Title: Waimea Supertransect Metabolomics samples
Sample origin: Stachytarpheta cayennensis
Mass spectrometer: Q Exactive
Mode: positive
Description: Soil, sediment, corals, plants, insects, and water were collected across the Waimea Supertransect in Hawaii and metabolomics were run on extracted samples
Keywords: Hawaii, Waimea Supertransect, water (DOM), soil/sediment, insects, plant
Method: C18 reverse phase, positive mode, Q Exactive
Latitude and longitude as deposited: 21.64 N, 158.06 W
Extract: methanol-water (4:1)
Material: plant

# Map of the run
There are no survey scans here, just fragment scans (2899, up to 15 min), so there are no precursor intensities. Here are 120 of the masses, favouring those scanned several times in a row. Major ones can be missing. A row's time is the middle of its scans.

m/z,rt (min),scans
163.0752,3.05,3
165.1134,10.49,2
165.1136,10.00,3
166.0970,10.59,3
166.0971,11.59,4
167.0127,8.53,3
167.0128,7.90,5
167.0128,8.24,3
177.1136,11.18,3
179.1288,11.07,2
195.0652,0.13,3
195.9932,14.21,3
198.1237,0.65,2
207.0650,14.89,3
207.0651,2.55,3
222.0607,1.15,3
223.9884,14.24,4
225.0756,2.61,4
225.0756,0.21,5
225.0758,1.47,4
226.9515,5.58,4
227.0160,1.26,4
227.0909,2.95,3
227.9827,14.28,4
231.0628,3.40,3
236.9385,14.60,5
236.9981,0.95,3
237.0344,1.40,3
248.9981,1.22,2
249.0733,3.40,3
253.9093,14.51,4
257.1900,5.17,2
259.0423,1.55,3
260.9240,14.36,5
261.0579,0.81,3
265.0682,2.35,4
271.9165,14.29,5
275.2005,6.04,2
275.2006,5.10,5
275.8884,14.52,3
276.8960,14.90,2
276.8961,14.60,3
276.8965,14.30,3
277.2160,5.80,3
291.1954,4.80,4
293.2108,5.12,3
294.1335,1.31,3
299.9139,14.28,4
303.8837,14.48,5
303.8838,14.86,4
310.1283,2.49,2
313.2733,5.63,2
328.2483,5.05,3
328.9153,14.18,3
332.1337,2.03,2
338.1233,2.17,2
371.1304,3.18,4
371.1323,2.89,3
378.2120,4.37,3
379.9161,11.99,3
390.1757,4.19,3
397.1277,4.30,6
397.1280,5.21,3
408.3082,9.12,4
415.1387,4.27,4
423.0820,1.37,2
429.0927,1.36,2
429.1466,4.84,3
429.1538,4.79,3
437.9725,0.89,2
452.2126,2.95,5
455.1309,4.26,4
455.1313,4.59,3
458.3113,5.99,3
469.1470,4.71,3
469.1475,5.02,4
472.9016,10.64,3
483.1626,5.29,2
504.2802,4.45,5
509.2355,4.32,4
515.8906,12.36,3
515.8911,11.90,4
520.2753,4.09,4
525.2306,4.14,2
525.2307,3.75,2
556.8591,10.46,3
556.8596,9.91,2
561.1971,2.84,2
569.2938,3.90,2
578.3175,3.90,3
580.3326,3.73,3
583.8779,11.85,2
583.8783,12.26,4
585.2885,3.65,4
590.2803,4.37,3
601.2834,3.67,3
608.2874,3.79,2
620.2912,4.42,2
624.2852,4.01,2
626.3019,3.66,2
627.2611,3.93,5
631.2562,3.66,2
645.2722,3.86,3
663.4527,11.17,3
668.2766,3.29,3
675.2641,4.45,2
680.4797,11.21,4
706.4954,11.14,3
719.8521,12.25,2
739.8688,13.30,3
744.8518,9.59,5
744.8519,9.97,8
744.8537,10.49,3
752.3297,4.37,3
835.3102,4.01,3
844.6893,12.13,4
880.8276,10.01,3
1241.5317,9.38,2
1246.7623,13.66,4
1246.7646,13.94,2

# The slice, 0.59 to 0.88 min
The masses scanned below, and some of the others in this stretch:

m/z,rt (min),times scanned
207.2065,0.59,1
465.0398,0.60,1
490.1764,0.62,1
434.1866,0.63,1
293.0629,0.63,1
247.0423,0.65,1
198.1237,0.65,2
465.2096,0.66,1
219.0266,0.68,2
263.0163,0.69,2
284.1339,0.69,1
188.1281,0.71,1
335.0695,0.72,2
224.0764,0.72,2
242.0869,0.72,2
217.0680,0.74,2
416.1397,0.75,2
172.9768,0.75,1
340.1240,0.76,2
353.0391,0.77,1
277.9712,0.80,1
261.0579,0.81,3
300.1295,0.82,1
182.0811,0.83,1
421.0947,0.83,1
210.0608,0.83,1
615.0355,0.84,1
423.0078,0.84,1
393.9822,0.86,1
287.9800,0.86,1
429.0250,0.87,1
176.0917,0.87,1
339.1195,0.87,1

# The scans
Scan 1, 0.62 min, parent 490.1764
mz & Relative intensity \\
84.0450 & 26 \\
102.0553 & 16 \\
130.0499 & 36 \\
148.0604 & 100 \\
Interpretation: Probably not a sample metabolite as such: magnesium adduct ion, MgC17H30N4O11+. (p = 0.56)

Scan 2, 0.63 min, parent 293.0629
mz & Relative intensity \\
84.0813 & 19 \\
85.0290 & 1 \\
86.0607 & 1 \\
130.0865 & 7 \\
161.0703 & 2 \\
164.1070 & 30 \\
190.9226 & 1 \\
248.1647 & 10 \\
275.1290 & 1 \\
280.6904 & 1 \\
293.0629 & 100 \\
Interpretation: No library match. No formula scored well. Small ions: 130.0865 C6H12NO2+, 84.0813 C5H10N+. Often a marker: 84.0813 (lysine or pipecolate immonium); isomers are possible.

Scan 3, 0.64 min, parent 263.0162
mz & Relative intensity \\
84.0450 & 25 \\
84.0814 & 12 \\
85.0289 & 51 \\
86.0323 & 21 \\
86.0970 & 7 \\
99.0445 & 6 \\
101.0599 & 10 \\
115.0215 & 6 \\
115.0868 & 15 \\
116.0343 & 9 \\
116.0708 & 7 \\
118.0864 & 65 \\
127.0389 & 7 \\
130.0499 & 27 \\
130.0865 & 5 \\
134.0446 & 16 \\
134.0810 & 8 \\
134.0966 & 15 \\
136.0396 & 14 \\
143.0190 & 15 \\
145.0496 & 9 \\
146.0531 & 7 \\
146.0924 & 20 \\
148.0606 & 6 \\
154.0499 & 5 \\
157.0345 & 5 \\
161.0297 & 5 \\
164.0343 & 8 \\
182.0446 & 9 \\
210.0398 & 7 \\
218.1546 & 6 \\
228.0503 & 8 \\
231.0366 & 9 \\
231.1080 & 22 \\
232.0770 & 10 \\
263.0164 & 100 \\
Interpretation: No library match. No formula scored well. Small ions: 130.0499 C5H8NO3+, 127.0389 C6H7O3+, 116.0343 C4H6NO3+, 85.0289 C4H5O2+, 84.0450 C4H6NO+. Often a marker: 84.0450 (glutamate or glutamine fragment); isomers are possible.

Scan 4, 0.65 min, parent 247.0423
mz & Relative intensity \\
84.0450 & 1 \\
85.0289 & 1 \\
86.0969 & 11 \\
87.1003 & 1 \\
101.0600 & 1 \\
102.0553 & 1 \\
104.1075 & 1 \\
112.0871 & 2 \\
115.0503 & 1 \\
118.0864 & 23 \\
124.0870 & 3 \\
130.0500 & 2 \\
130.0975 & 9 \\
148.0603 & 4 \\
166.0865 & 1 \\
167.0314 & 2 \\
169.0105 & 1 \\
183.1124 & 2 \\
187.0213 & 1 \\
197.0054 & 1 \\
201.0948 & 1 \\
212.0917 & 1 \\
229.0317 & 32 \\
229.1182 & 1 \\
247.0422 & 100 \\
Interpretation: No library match. Ranked ion formulas (unconfirmed): C5H15N2O5S2+, score 0.19. Mass differences fit H2O to 229.0317.

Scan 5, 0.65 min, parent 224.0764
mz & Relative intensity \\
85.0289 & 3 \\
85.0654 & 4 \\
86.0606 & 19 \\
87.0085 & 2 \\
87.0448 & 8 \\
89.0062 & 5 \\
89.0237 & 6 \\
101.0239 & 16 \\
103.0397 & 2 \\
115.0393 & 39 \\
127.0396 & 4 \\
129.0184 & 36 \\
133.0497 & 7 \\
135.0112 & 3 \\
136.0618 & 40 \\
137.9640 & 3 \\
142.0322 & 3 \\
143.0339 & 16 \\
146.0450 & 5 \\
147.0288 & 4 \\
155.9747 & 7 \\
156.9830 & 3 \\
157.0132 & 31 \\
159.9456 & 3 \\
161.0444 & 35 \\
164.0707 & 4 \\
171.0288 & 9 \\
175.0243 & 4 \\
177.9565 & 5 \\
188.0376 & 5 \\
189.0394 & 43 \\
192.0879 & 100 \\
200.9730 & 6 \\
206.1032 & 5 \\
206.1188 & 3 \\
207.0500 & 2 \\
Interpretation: Assigned product ions: 189.0394 C7H9O6+, 161.0444 C6H9O5+, 129.0184 C5H5O4+, 115.0393 C5H7O3+. Ion C7H14NO7+, likely [M+NH4]+ of C7H10O7; structure open. (p = 0.99)

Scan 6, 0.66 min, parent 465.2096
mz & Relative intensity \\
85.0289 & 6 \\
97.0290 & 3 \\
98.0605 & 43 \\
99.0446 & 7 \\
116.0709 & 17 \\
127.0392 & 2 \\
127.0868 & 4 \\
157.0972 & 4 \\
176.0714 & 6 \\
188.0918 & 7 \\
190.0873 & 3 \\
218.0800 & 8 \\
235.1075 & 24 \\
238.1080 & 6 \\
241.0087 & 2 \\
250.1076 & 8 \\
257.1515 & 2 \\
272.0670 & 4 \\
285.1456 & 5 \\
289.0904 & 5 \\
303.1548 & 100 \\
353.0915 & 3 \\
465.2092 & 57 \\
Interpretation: Assigned product ions: 303.1548 C13H23N2O6+, 250.1076 C13H16NO4+, 235.1075 C12H15N2O3+, 116.0709 C5H10NO2+, 99.0446 C5H7O2+, 98.0605 C5H8NO+. Tentatively COC1=C(NC(CCC(N)=O)COC2OC(CO)C(O)C(O)C2O)CC(O)(CO)CC1=O or a related isomer (C19H32N2O11, [M+H]+). (p = 0.51).
Structure candidates for C19H32N2O11 [M+H]+, most likely first:
COC1=C(NC(CCC(N)=O)COC2OC(CO)C(O)C(O)C2O)CC(O)(CO)CC1=O (0.26)
COC1=C(NC(CCC(N)=O)COC2C(CO)OC(O)C(O)C2O)CC(O)(CO)CC1=O (0.13)
other (0.61)

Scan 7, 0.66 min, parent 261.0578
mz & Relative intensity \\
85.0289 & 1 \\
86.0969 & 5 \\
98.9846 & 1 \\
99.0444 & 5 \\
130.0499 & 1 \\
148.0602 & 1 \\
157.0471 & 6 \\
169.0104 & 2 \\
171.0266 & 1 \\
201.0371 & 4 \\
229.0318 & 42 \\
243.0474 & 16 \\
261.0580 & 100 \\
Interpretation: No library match. No formula scored well. Mass differences fit H2O to 243.0474, CH4O to 229.0318. Small ions: 99.0444 C5H7O2+.

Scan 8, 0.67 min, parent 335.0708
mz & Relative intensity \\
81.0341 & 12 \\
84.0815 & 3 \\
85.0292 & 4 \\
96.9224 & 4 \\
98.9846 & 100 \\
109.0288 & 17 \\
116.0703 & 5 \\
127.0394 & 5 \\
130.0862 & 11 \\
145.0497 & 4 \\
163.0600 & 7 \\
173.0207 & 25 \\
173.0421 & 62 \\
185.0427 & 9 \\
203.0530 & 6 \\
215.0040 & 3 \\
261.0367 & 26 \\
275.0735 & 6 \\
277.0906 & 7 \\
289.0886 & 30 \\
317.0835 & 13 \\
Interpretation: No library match. No formula scored well. Small ions: 130.0862 C6H12NO2+, 127.0394 C6H7O3+, 109.0288 C6H5O2+, 81.0341 C5H5O+.

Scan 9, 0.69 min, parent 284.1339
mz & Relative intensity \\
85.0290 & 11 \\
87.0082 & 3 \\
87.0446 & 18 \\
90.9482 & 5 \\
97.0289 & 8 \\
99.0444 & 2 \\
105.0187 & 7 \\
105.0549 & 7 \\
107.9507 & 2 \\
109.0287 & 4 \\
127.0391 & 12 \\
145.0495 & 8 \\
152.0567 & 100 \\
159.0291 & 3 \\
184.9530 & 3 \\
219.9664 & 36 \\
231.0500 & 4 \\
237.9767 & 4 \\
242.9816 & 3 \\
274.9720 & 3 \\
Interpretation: The ion is C10H22NO8+. This scan alone may not settle the call.

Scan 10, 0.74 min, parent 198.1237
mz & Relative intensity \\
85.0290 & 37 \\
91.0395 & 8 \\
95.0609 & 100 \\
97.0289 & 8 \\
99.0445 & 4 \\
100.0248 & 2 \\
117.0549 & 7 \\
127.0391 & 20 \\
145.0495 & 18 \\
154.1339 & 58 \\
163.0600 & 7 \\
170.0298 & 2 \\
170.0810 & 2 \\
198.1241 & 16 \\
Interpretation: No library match. Ranked ion formulas (unconfirmed): C9H16N3O2+, score 0.61. Under C9H16N3O2+: assigned ions: 154.1339 C8H16N3+, 95.0609 C5H7N2+. Mass differences fit CO2 to 154.1339.

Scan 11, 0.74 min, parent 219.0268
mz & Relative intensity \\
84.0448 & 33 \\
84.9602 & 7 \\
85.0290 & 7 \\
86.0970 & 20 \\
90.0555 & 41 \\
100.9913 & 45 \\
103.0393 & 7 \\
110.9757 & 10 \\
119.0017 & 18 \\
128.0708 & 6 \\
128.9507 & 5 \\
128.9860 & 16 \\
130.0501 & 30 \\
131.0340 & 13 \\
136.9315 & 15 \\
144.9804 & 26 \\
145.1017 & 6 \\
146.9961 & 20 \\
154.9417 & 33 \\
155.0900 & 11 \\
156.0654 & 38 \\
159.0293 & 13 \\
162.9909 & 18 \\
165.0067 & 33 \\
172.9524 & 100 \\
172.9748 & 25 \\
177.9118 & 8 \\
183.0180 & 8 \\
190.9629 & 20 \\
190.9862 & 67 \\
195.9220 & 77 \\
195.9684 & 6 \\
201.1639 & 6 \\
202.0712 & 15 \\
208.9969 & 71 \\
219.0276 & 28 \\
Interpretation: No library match. No formula scored well. Small ions: 131.0340 C5H7O4+, 130.0501 C5H8NO3+, 90.0555 C3H8NO2+, 85.0290 C4H5O2+, 84.0448 C4H6NO+. Often a marker: 84.0448 (glutamate or glutamine fragment); isomers are possible.

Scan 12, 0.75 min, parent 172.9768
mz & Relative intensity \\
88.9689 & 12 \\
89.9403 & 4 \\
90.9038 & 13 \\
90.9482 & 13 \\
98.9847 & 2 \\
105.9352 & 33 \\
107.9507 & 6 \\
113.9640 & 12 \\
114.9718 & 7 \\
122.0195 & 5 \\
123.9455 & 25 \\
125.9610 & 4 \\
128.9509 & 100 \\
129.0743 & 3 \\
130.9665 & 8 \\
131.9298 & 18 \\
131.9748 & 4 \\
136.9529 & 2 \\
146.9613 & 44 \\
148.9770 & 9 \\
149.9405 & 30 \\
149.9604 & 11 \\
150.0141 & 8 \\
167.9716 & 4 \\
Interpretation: Reads as inorganic or metal-containing ion. (p = 0.80)

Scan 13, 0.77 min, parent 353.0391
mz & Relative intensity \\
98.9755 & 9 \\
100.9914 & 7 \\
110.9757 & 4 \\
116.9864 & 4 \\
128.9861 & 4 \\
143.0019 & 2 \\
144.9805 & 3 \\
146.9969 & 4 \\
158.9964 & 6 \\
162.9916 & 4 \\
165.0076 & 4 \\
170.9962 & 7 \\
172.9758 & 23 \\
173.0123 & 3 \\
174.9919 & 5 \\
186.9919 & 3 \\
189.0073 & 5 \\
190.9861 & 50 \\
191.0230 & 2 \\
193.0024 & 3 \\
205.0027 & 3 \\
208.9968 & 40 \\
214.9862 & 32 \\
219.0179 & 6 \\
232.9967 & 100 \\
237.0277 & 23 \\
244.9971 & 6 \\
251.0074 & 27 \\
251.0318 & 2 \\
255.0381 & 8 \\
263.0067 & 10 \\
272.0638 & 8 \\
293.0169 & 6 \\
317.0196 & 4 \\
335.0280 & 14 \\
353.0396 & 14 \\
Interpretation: Reads as metal adduct ion. (p = 0.87)

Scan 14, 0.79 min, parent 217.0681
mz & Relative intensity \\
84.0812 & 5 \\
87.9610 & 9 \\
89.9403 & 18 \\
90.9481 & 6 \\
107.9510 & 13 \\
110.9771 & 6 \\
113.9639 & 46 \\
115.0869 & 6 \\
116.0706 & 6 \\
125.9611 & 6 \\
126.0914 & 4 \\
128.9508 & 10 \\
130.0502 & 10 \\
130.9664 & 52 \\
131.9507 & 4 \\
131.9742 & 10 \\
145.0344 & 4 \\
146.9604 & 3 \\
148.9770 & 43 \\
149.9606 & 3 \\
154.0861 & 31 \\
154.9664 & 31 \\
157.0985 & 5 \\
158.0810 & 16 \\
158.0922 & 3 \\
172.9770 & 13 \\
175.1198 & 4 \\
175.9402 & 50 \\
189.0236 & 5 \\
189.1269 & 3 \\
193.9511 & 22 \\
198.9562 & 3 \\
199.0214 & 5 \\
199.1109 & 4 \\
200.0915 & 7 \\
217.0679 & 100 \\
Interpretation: Tentative composition C7H14NaO6+. This scan alone may not settle the call. Some main peaks are unassigned, so the spectrum may be mixed.

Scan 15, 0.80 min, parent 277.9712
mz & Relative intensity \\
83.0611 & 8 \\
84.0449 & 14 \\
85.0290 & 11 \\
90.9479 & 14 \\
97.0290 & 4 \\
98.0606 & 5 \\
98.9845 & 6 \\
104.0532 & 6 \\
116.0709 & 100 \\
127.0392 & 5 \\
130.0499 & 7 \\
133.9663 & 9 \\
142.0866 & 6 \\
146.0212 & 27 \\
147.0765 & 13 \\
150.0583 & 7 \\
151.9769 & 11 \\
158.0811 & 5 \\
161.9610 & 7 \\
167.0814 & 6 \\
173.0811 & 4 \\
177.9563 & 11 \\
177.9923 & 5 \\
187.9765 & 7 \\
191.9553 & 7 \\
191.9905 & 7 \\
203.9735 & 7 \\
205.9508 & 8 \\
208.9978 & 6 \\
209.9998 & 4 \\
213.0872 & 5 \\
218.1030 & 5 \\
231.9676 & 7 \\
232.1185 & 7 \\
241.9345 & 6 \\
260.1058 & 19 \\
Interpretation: Reads as inorganic or metal-containing ion. This scan alone may not settle the call. (p = 0.78)

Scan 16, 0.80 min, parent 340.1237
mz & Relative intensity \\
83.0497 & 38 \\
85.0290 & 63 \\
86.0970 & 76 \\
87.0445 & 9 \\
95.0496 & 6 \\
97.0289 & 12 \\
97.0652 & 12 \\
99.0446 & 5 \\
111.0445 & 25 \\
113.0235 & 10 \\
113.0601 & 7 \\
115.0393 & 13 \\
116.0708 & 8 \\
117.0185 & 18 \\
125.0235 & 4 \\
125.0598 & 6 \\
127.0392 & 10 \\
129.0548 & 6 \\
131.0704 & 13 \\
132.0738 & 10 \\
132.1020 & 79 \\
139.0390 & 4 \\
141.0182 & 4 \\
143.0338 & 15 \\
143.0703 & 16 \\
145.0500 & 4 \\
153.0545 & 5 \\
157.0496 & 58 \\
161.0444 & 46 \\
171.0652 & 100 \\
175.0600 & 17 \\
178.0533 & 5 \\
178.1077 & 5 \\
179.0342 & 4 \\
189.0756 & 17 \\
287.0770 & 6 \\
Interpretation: Assigned ions: 171.0652 C8H11O4+, 85.0290 C4H5O2+. Tentative composition C12H22NO10+. (p = 0.53)

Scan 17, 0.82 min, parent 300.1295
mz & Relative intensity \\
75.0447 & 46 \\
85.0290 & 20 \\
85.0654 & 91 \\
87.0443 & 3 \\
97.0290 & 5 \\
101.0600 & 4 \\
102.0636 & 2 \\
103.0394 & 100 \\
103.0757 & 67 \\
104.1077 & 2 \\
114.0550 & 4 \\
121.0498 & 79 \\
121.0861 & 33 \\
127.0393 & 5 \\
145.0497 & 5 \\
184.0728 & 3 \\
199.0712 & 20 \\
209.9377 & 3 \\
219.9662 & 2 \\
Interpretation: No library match. No formula scored well. Small ions: 121.0498 C4H9O4+, 103.0757 C5H11O2+, 103.0394 C4H7O3+, 85.0654 C5H9O+, 75.0447 C3H7O2+.

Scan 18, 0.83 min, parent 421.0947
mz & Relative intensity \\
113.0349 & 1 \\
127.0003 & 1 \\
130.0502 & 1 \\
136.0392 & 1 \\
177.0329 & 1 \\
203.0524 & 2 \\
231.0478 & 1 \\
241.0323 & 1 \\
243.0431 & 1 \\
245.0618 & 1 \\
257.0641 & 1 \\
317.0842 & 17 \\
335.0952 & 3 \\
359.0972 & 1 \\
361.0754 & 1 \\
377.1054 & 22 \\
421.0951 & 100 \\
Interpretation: Fragment formulas: 377.1054 C13H22NaO11+, 335.0952 C11H20NaO10+, 317.0842 C11H18NaO9+. Ion C14H22NaO13+, likely [M+Na]+ of C14H22O13; structure open. (p = 0.79)

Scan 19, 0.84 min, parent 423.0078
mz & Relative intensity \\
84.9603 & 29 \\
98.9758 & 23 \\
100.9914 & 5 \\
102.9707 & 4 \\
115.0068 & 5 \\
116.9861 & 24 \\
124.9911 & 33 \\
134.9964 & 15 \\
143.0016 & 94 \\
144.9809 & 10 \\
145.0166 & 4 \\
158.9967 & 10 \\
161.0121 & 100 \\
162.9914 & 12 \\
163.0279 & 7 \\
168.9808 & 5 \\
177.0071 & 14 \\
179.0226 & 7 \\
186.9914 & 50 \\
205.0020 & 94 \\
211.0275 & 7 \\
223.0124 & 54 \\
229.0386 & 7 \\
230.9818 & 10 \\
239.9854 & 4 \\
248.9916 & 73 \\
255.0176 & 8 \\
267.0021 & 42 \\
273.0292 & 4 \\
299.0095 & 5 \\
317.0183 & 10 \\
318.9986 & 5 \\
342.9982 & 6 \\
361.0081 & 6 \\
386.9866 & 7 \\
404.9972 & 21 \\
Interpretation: Reads as metal adduct ion. (p = 0.62)

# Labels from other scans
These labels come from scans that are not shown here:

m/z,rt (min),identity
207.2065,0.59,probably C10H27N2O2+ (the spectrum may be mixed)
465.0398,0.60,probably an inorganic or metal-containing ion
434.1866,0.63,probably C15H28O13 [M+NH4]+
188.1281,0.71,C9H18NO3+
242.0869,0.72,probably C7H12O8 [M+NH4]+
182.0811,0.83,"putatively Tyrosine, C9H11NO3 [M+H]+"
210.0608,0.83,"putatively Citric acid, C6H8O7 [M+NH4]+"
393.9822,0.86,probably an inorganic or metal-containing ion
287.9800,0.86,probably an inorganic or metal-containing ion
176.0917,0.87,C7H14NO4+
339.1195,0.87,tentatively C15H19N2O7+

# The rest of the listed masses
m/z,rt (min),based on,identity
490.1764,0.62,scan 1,probably a magnesium adduct ion
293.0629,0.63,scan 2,unknown
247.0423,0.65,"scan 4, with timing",probably [M+Na]+ of the molecule that gives 242.0869 (C7H12O8)
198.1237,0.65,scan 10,unknown
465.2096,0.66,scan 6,"tentatively COC1=C(NC(CCC(N)=O)COC2OC(CO)C(O)C(O)C2O)CC(O)(CO)CC1=O or an isomer, C19H32N2O11 [M+H]+"
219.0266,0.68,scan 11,unknown
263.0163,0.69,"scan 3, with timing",probably [M+K]+ of the molecule that gives 242.0869 (C7H12O8)
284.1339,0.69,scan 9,probably C10H22NO8+
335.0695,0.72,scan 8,unknown
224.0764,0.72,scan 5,probably C7H10O7 [M+NH4]+
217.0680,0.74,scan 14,tentatively C7H14NaO6+ (the spectrum may be mixed)
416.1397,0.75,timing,probably [M+NH4]+ of the molecule that gives 421.0947 (C14H22O13)
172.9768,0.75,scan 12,probably an inorganic or metal-containing ion
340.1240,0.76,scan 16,tentatively C12H22NO10+
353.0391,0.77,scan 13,probably a metal adduct ion
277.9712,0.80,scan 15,probably an inorganic or metal-containing ion
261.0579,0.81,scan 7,unknown
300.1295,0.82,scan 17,unknown
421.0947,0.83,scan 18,probably C14H22O13 [M+Na]+
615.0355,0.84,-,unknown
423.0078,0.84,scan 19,probably a metal adduct ion
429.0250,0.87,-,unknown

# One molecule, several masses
- At 0.72 min, 3 masses probably come from one molecule, C7H12O8: 242.0869 [M+NH4]+, 247.0423 [M+Na]+ and 263.0163 [M+K]+.
- At 0.83 min, 2 masses probably come from one molecule, C14H22O13: 421.0947 [M+Na]+ and 416.1397 [M+NH4]+.